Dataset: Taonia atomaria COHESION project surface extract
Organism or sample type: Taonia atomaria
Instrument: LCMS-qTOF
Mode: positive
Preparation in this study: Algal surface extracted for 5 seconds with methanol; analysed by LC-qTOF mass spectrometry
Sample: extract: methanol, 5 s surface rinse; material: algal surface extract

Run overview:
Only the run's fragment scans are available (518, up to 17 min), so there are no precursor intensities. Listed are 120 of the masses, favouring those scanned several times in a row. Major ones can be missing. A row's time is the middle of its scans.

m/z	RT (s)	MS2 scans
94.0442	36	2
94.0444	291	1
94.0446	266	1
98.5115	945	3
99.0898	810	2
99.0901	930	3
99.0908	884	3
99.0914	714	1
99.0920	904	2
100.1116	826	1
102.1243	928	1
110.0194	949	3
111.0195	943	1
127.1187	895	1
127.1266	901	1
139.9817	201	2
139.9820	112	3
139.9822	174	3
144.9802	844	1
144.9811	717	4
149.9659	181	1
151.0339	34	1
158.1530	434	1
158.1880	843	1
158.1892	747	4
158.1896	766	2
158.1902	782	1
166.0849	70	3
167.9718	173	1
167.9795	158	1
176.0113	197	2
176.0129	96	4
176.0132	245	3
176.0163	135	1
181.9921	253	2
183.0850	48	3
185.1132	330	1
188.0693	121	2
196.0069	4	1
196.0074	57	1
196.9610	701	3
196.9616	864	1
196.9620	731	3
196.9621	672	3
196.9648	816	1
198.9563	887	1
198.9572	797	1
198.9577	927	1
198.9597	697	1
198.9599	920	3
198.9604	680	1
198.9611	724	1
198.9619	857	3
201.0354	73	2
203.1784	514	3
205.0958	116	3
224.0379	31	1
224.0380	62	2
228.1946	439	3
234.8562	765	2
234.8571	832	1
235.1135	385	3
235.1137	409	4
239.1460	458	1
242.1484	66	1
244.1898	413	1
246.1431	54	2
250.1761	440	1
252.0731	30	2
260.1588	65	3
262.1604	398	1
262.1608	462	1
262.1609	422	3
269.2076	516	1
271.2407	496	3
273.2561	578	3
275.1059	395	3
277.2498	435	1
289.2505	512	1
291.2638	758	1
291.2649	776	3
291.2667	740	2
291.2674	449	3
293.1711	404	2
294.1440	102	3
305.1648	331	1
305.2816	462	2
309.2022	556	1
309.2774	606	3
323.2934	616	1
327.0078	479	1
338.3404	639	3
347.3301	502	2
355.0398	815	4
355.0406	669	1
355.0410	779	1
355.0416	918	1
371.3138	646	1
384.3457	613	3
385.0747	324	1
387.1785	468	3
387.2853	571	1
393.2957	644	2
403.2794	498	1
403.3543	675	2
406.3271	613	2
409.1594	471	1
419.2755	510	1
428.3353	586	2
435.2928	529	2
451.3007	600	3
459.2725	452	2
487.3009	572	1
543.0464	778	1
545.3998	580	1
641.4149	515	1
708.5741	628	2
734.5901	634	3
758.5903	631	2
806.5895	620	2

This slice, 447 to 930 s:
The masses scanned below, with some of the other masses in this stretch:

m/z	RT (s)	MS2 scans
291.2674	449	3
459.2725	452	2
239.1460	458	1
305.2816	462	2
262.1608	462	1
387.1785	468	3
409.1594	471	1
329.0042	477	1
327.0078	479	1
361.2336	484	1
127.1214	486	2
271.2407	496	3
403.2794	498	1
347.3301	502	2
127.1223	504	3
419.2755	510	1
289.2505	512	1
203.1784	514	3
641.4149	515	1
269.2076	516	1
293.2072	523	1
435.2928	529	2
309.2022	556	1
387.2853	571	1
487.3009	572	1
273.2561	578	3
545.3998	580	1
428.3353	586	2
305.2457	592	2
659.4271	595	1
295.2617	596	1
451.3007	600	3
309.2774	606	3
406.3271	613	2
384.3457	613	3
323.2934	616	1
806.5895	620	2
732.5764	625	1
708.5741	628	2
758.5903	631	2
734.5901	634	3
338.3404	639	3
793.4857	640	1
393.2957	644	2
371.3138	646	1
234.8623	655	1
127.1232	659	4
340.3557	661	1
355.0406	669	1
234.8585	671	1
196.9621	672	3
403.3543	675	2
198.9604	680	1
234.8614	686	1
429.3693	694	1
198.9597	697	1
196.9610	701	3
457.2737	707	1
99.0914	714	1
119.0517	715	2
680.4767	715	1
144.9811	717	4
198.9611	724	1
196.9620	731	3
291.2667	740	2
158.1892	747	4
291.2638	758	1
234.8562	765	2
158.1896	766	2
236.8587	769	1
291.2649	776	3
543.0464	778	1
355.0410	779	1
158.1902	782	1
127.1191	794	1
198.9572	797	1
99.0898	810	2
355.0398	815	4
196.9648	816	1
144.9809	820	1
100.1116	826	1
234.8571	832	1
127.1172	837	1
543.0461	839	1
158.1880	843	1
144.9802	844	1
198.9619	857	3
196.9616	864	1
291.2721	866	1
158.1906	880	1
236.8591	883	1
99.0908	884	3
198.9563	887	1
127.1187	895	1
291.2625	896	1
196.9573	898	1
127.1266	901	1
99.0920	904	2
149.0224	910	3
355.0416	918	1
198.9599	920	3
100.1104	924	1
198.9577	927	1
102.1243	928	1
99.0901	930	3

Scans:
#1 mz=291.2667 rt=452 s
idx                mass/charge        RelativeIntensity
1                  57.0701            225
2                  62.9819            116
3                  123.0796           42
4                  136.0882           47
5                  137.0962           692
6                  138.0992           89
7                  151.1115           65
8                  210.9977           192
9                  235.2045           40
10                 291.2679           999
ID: Tentative composition C20H35O+. This scan alone may not settle the call.
Fragment ions:
291.2679: precursor
235.2045: C16H27O+ (loss of C4H8)
151.1115: C10H15O+
137.0962: C9H13O+
123.0796: C8H11O+
57.0701: C4H9+

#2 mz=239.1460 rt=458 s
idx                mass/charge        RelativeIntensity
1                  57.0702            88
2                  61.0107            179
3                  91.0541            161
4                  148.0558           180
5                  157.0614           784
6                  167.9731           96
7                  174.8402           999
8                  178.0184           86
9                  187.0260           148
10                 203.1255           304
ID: Tentative composition C10H23O6+. The call may need more than this one scan. Much of the strong signal is not assigned to this ion.

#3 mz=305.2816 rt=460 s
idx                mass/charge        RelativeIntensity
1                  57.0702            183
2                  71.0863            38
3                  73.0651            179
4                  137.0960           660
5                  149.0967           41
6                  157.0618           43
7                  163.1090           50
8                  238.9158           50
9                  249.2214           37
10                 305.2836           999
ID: Ion C21H37O+, likely [M+H]+ of C21H36O; structure open.
Fragment ions:
305.2836: precursor
249.2214: C17H29O+ (loss of C4H8)
149.0967: C10H13O+
137.0960: C9H13O+
73.0651: C4H9O+
71.0863: C5H11+
57.0702: C4H9+

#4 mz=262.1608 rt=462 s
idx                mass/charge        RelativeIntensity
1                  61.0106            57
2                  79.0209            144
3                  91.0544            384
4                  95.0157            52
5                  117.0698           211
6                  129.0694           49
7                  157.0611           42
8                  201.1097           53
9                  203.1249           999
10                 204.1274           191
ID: Fragments with one fitting formula: 117.0698 C9H9+, 91.0544 C7H7+. Often a marker: 91.0544 (benzyl or tropylium); isomers are possible.

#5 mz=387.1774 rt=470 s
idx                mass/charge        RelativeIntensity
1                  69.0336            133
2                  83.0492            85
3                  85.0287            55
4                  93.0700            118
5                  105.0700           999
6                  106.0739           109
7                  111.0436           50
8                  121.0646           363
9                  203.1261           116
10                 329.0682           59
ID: Ion C22H27O6+, likely [M+H]+ of C22H26O6; structure open.
Fragment ions:
121.0646: C8H9O+
111.0436: C6H7O2+
105.0700: C8H9+
93.0700: C7H9+
85.0287: C4H5O2+
83.0492: C5H7O+
69.0336: C4H5O+
Structure candidates for C22H26O6 [M+H]+, most likely first:
Cc1ccc(C2OC3COC(c4ccc(C)cc4)OC3C(C(O)CO)O2)cc1: 0.34
Cc1ccccc1C1(C)OC2COC(c3ccccc3)OC2C(C(O)CO)O1: 0.11
Cc1ccc(C2OCC(C(O)C(O)C3COC(c4ccc(C)cc4)O3)O2)cc1: 0.06
CC1(c2ccccc2)OC2COC(C)(c3ccccc3)OC2C(C(O)CO)O1: 0.05
Cc1ccc(C2OCC(C3OC(c4ccc(C)cc4)OC3C(O)CO)O2)cc1: 0.04
none of these: 0.40

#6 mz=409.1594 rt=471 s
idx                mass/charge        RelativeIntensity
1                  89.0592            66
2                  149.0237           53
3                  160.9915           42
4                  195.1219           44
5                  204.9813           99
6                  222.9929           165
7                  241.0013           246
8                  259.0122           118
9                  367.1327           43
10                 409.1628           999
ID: Appears at about the same time as scan 5, and together they fit one molecule, C22H26O6, as [M+H]+ there and [M+Na]+ here. That would make the ion C22H26NaO6+.

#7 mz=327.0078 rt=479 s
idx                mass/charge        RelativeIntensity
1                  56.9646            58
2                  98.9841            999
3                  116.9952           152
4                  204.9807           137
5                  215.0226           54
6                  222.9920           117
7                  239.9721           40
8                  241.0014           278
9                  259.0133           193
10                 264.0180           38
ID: Tentative composition C9H19Cl3O4P+.

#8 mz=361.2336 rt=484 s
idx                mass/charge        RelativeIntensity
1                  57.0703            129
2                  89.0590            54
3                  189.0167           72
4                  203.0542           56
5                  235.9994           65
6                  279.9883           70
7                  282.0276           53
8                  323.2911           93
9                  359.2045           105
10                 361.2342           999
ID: Tentative composition C20H34NaO4+. This scan alone may not settle the call.

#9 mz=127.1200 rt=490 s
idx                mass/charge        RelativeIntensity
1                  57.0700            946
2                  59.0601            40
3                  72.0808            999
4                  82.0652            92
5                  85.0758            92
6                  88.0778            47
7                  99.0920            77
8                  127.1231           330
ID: No annotation.

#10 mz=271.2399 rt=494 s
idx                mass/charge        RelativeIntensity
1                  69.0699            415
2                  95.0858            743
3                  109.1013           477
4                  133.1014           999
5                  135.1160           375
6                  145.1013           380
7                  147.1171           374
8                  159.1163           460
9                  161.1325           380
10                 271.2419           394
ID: Composition C20H31+; not identified further. This scan alone may not settle the call.
Fragment ions:
271.2419: precursor
161.1325: C12H17+
159.1163: C12H15+
147.1171: C11H15+
145.1013: C11H13+
135.1160: C10H15+
133.1014: C10H13+
109.1013: C8H13+
95.0858: C7H11+
69.0699: C5H9+

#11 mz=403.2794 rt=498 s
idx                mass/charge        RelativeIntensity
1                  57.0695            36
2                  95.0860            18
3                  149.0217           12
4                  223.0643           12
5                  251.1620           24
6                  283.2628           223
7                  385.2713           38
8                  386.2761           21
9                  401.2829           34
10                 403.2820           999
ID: Precursor loses H2O to 385.2713. Fragments with one fitting formula: 95.0860 C7H11+, 57.0695 C4H9+. Formula candidates: C20H39N2O6+, score 0.10.

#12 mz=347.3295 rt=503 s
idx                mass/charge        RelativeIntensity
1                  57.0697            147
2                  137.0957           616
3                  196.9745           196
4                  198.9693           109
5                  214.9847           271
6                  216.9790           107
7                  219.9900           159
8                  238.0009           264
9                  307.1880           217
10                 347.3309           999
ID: Fragments with one fitting formula: 57.0697 C4H9+.

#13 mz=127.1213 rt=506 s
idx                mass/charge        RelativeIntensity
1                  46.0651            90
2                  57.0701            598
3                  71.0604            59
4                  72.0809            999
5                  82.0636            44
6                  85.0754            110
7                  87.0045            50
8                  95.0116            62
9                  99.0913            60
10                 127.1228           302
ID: Tentative composition C7H15N2+.
Fragment ions:
127.1228: precursor
99.0913: C5H11N2+ (loss of C2H4)
85.0754: C4H9N2+ (loss of C3H6)
72.0809: C4H10N+ (loss of C3H5N)
71.0604: C3H7N2+ (loss of C4H8)
57.0701: C4H9+ (loss of C3H6N2)
46.0651: C2H8N+ (loss of C5H7N)
Structure candidates for C7H14N2 [M+H]+, most likely first:
CCN=C=NCC(C)C (in silico): 0.07
N'-butyl-N-ethylmethanediimine, CCCCN=C=NCC: 0.05
none of these: 0.88

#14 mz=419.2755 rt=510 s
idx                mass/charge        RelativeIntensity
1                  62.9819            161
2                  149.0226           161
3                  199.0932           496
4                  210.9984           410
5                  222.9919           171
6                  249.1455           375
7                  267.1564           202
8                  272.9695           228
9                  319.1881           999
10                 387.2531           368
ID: Ion C23H40NaO5+, likely [M+Na]+ of C23H40O5; structure open.
Fragment ions:
319.1881: C17H28NaO4+
267.1564: C13H24NaO4+
249.1455: C13H22NaO3+
199.0932: C8H16NaO4+
149.0226: C8H5O3+

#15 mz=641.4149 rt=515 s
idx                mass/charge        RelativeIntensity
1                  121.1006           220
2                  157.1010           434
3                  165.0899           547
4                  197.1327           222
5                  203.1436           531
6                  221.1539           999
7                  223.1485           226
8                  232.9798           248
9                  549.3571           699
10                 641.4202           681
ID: Ion C42H57O5+, likely [M+H]+ of C42H56O5; structure open. This scan alone may not settle the call.
Fragment ions:
641.4202: precursor
549.3571: C35H49O5+ (loss of C7H8)
223.1485: C17H19+
221.1539: C14H21O2+
203.1436: C14H19O+
197.1327: C15H17+
157.1010: C12H13+
121.1006: C9H13+
Structure candidates for C42H58O6 [M+H-H2O]+, most likely first:
Fucoxanthin, CC(=O)OC1CC(C)(C)C(=C=CC(C)=CC=CC(C)=CC=CC=C(C)C=CC=C(C)C(=O)CC23OC2(C)CC(O)CC3(C)C)C(C)(O)C1: 0.18
none of these: 0.82

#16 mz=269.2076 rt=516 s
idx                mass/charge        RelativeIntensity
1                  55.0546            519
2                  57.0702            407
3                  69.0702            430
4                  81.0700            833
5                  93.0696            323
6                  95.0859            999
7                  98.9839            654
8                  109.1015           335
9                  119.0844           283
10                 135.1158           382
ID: Fragments with one fitting formula: 69.0702 C5H9+, 57.0702 C4H9+, 55.0546 C4H7+.

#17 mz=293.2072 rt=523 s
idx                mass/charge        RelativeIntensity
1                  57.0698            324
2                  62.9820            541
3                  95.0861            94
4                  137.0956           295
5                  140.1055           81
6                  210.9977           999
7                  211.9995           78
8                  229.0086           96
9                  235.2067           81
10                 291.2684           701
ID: Composition C16H30NaO3+; not identified further. This ion alone may not settle the call. Much of the strong signal is not assigned to this ion.

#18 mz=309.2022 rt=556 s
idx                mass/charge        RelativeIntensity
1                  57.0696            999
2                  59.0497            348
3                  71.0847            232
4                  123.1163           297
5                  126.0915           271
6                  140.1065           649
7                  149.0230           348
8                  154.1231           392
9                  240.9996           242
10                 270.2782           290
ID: Tentative composition C18H29O4+. The call may need more than this one scan.

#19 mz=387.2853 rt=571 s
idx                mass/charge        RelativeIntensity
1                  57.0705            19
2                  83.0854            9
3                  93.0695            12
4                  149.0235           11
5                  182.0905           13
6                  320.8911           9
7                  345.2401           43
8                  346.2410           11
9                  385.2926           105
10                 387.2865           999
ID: Precursor loses C3H6 to 345.2401. Fragments with one fitting formula: 93.0695 C7H9+, 83.0854 C6H11+, 57.0705 C4H9+.

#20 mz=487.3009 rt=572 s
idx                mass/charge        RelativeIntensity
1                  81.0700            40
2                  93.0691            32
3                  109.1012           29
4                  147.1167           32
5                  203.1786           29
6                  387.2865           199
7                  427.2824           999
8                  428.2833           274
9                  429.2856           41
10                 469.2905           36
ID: Tentative composition C27H44NaO6+. This scan alone may not settle the call.
Fragment ions:
427.2824: C25H40NaO4+ (loss of C2H4O2)
387.2865: C23H40NaO3+
81.0700: C6H9+

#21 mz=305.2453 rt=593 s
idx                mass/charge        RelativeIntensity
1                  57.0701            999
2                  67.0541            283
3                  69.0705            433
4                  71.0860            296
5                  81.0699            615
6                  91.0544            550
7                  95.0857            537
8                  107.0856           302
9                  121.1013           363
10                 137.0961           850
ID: Ion C20H33O2+, likely [M+H]+ of C20H32O2; structure open.
Fragment ions:
137.0961: C9H13O+
121.1013: C9H13+
107.0856: C8H11+
95.0857: C7H11+
91.0544: C7H7+
81.0699: C6H9+
71.0860: C5H11+
69.0705: C5H9+
67.0541: C5H7+
57.0701: C4H9+

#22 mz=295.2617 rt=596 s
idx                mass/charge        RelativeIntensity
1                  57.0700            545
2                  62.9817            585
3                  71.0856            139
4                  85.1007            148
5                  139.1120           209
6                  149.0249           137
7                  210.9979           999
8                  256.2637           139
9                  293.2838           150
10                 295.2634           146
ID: Fragments with one fitting formula: 139.1120 C9H15O+, 85.1007 C6H13+, 71.0856 C5H11+, 57.0700 C4H9+.

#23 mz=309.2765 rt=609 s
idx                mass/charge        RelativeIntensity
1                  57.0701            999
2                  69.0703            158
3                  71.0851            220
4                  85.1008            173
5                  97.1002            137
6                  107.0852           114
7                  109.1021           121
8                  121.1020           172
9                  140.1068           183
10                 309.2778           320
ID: Ion C20H37O2+, likely [M+H]+ of C20H36O2; structure open.
Fragment ions:
309.2778: precursor
121.1020: C9H13+
109.1021: C8H13+
107.0852: C8H11+
97.1002: C7H13+
85.1008: C6H13+
71.0851: C5H11+
69.0703: C5H9+
57.0701: C4H9+

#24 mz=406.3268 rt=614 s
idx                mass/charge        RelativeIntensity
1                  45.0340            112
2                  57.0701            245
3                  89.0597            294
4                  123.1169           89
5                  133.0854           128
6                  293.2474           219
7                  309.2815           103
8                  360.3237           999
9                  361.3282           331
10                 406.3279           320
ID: Composition C25H44NO3+; not identified further. This scan alone may not settle the call.

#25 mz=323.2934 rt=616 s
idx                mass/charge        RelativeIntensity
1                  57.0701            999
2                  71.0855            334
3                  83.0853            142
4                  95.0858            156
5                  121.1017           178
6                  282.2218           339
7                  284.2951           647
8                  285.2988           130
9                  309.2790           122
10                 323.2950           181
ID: Tentative composition C21H39O2+. Possibly formed in the source.
Fragment ions:
323.2950: precursor
309.2790: C20H37O2+ (loss of CH2)
121.1017: C9H13+
95.0858: C7H11+
83.0853: C6H11+
71.0855: C5H11+
57.0701: C4H9+

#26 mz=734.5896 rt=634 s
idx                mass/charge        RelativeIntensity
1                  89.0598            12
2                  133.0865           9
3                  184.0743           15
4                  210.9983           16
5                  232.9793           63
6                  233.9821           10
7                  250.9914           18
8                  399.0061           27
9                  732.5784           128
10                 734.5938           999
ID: Fragments with one fitting formula: 133.0865 C6H13O3+, 89.0598 C4H9O2+.

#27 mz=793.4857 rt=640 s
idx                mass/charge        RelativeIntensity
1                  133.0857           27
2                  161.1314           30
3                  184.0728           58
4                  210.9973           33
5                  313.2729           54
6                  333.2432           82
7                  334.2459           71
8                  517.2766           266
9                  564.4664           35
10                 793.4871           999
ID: Unassigned.

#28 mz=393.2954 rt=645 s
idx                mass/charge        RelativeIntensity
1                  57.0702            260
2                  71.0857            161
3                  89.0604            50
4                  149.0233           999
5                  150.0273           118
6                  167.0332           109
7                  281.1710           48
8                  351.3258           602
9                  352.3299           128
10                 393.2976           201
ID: Tentative composition C22H42NaO4+.

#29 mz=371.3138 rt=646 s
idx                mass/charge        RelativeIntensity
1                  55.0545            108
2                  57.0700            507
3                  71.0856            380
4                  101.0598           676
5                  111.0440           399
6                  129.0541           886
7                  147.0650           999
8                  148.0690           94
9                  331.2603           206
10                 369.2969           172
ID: C22H42O4, [M+H]+: Di(2-ethylhexyl) adipate or an isomer (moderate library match). CCCCC(CC)COC(=O)CCCCC(=O)OCC(CC)CCCC.
Fragment ions:
147.0650: C6H11O4+
129.0541: C6H9O3+
111.0440: C6H7O2+
101.0598: C5H9O2+
71.0856: C5H11+
57.0700: C4H9+
55.0545: C4H7+

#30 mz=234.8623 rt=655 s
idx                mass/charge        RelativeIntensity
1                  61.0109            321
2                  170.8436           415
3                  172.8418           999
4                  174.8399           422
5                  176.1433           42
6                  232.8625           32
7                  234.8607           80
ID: Likely inorganic or metal-containing ion.

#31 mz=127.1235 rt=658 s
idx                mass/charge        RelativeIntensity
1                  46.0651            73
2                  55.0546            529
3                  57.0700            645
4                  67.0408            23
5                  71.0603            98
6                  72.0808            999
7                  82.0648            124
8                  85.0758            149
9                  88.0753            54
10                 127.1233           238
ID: Ion C7H15N2+, likely [M+H]+ of C7H14N2; structure open.
Fragment ions:
127.1233: precursor
85.0758: C4H9N2+ (loss of C3H6)
82.0648: C5H8N+ (loss of C2H7N)
72.0808: C4H10N+ (loss of C3H5N)
71.0603: C3H7N2+ (loss of C4H8)
57.0700: C4H9+ (loss of C3H6N2)
55.0546: C4H7+ (loss of C3H8N2)
46.0651: C2H8N+ (loss of C5H7N)

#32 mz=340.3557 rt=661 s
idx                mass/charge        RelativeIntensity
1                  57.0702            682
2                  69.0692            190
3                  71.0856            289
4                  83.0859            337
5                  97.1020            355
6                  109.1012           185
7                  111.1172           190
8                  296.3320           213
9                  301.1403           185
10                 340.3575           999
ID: Formula candidates: C22H46NO+, score 0.74. If right, neutral C22H45NO, [M+H]+. Under C22H46NO+: assigned ions: 296.3320 C20H42N+, 111.1172 C8H15+, 109.1012 C8H13+, 97.1020 C7H13+, 83.0859 C6H11+, 71.0856 C5H11+, 69.0692 C5H9+, 57.0702 C4H9+.

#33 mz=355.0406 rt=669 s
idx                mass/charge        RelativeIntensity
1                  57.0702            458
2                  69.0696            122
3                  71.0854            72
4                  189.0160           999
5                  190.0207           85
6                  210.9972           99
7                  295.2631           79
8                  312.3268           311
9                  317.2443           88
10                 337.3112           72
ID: Tentative composition C16H12NaO8+.
Fragment ions:
189.0160: C8H6NaO4+

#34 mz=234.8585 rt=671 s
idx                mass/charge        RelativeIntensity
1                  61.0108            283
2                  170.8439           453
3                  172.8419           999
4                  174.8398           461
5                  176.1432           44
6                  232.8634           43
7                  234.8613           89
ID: Likely inorganic or metal-containing ion.

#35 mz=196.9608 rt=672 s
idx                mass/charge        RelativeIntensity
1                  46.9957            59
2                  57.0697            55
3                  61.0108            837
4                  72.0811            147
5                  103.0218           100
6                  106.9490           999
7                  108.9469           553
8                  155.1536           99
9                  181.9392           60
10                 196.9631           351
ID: No confident match or formula.

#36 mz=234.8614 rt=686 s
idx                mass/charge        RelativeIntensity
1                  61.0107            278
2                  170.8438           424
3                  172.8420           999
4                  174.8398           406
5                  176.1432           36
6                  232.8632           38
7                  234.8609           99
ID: Likely inorganic or metal-containing ion.

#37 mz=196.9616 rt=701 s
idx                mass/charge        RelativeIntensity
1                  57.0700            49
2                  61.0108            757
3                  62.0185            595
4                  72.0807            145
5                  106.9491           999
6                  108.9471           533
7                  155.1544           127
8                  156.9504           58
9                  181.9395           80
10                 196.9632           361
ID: Tentative composition C5H10BrOS+.
Fragment ions:
196.9632: precursor
106.9491: C2H4Br+ (loss of C3H6OS)
61.0108: C2H5S+
57.0700: C4H9+
Structure candidates for C5H10BrOS [M]+, most likely first:
C[S+](C)CC(=O)CBr (in silico): 0.05
CC(Br)C(=O)[S+](C)C (in silico): 0.04
CC(=O)C(Br)[S+](C)C (in silico): 0.03
none of these: 0.88

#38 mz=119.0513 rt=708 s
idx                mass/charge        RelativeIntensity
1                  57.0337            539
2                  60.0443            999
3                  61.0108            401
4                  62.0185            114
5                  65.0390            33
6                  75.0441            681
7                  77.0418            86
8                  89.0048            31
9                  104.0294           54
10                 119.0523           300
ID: Tentative composition C5H11OS+. Much of the strong signal is not assigned to this ion.

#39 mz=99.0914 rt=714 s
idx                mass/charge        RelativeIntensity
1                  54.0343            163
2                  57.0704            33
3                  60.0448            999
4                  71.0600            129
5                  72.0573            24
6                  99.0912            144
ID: Ion C5H11N2+, likely [M+H]+ of C5H10N2; structure open. Much of the strong signal is not assigned to this ion.

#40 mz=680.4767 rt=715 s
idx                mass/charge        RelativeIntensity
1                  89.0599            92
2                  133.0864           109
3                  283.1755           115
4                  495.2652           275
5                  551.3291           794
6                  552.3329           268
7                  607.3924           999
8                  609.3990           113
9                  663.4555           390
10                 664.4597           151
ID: Tentative composition C42H67NO4P+.
Fragment ions:
663.4555: C42H64O4P+ (loss of NH3)
607.3924: C38H56O4P+ (loss of C4H11N)
551.3291: C34H48O4P+
495.2652: C30H40O4P+

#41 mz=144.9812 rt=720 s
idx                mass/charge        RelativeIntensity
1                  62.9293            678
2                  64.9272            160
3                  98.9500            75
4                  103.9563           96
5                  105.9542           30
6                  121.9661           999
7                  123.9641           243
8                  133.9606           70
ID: Likely inorganic or metal-containing ion.

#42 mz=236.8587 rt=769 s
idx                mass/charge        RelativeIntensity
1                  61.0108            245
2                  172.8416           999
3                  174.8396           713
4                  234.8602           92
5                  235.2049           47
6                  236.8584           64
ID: Likely inorganic or metal-containing ion.

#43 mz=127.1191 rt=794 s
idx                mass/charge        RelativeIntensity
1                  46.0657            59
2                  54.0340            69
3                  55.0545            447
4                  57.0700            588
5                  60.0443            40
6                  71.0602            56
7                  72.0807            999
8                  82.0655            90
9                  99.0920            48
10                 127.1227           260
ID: Unassigned.

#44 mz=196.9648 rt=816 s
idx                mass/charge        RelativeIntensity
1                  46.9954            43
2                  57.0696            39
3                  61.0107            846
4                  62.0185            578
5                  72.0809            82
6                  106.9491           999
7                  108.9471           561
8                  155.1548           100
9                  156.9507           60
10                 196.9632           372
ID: Not annotated.

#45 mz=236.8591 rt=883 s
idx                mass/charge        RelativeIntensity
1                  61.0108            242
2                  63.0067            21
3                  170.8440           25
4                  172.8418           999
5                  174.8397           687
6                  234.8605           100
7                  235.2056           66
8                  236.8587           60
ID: Likely inorganic or metal-containing ion.

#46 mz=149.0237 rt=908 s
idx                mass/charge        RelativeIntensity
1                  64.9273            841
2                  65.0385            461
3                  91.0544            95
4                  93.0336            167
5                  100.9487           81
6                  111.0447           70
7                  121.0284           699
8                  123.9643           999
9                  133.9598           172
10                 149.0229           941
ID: Unknown.

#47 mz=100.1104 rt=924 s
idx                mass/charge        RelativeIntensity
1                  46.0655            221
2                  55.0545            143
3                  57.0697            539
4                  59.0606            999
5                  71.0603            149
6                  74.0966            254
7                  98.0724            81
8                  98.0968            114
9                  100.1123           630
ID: Fragments with one fitting formula: 74.0966 C4H12N+, 57.0697 C4H9+.

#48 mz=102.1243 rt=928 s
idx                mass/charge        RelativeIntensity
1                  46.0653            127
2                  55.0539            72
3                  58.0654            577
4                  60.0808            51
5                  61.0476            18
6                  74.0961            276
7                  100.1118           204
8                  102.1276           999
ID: Ion C6H16N+, likely [M+H]+ of C6H15N; structure open. Likely class: Organonitrogen compounds.
Fragment ions:
102.1276: precursor
74.0961: C4H12N+ (loss of C2H4)
60.0808: C3H10N+ (loss of C3H6)
58.0654: C3H8N+ (loss of C3H8)
55.0539: C4H7+
46.0653: C2H8N+ (loss of C4H8)
Structure candidates for C6H15N [M+H]+, most likely first:
Triethylamine, CCN(CC)CC: 0.27
hexylamine, CCCCCCN: 0.12
none of these: 0.61

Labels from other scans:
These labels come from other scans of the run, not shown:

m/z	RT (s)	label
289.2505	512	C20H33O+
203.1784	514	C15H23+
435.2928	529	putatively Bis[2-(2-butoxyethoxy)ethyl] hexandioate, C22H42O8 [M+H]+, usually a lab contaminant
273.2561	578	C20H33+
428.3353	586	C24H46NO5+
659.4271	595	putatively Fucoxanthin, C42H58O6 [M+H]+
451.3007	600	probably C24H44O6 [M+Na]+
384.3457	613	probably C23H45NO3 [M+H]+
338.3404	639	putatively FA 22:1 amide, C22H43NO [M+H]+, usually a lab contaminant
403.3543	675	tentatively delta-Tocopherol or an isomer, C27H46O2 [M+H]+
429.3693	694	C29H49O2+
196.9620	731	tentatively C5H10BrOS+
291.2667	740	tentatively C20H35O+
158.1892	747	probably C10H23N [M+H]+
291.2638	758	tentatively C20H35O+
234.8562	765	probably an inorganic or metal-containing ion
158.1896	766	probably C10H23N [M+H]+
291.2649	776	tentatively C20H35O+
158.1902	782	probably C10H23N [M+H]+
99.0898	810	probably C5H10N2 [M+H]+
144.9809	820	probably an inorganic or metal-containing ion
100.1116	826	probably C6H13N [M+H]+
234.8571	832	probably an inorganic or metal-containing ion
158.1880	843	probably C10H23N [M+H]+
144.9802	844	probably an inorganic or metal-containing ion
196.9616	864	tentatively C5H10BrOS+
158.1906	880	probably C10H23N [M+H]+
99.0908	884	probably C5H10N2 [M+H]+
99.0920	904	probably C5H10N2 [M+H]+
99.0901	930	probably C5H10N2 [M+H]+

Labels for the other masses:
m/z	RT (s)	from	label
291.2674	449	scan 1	tentatively C20H35O+
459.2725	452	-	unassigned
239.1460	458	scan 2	tentatively C10H23O6+ (the spectrum may be mixed)
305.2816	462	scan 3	probably C21H36O [M+H]+
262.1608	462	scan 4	unassigned
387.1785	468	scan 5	probably C22H26O6 [M+H]+
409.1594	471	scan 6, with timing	probably [M+Na]+ of the molecule that gives 387.1785 (C22H26O6)
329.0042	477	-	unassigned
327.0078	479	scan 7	tentatively C9H19Cl3O4P+
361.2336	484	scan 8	tentatively C20H34NaO4+
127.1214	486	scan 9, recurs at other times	unassigned (perhaps background, or a peak's tail)
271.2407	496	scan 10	probably C20H31+
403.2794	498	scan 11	unassigned
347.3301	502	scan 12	unassigned
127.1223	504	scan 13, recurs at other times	tentatively C7H15N2+ (perhaps background, or a peak's tail)
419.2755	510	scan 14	probably C23H40O5 [M+Na]+
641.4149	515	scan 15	probably C42H56O5 [M+H]+
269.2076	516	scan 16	unassigned
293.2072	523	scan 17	probably C16H30NaO3+ (the spectrum may be mixed)
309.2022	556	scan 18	tentatively C18H29O4+
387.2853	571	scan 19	unassigned
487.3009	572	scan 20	tentatively C27H44NaO6+
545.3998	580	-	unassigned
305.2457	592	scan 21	probably C20H32O2 [M+H]+
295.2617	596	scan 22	unassigned
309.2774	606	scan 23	probably C20H36O2 [M+H]+
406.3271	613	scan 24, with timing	probably C25H44NO3+, though it may just be [M+Na]+ of the molecule that gives 384.3457 (C23H45NO3)
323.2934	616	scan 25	tentatively C21H39O2+
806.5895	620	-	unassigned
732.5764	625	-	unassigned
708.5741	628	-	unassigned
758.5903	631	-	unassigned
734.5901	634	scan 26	unassigned
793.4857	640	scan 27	unassigned
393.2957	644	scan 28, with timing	probably [M+Na]+ of the molecule that gives 371.3138 (tentatively Di(2-ethylhexyl) adipate or an isomer), usually a lab contaminant
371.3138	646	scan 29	tentatively Di(2-ethylhexyl) adipate or an isomer, C22H42O4 [M+H]+, usually a lab contaminant
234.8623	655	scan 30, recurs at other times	probably an inorganic or metal-containing ion (perhaps background, or a peak's tail)
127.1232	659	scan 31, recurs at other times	probably C7H14N2 [M+H]+ (perhaps background, or a peak's tail)
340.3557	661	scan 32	unassigned
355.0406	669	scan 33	tentatively C16H12NaO8+
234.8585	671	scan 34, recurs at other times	probably an inorganic or metal-containing ion (perhaps background, or a peak's tail)
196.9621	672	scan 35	unassigned
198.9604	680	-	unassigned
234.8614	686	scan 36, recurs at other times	probably an inorganic or metal-containing ion (perhaps background, or a peak's tail)
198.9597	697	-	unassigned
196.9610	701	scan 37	tentatively C5H10BrOS+
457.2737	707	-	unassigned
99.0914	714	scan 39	probably C5H10N2 [M+H]+ (the spectrum may be mixed)
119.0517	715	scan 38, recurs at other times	tentatively C5H11OS+ (the spectrum may be mixed) (perhaps background, or a peak's tail)
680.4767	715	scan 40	tentatively C42H67NO4P+
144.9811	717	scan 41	probably an inorganic or metal-containing ion
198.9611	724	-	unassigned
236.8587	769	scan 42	probably an inorganic or metal-containing ion
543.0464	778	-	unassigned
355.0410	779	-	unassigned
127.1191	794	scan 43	unassigned
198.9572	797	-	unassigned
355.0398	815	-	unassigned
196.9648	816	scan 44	unassigned
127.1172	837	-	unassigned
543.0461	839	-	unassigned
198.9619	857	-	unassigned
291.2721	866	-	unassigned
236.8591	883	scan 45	probably an inorganic or metal-containing ion
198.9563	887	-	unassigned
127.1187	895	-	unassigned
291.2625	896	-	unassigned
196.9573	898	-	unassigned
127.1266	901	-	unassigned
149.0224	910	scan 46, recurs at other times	unassigned (perhaps background, or a peak's tail)
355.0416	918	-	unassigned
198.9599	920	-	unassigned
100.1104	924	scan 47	unassigned
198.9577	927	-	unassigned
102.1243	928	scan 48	probably C6H15N [M+H]+

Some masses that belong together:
- At 468 s, 2 masses probably come from one molecule, C22H26O6: 387.1785 [M+H]+ and 409.1594 [M+Na]+.
- At 646 s, 2 masses probably come from one molecule, tentatively Di(2-ethylhexyl) adipate or an isomer (C22H42O4), usually a lab contaminant: 371.3138 [M+H]+ and 393.2957 [M+Na]+.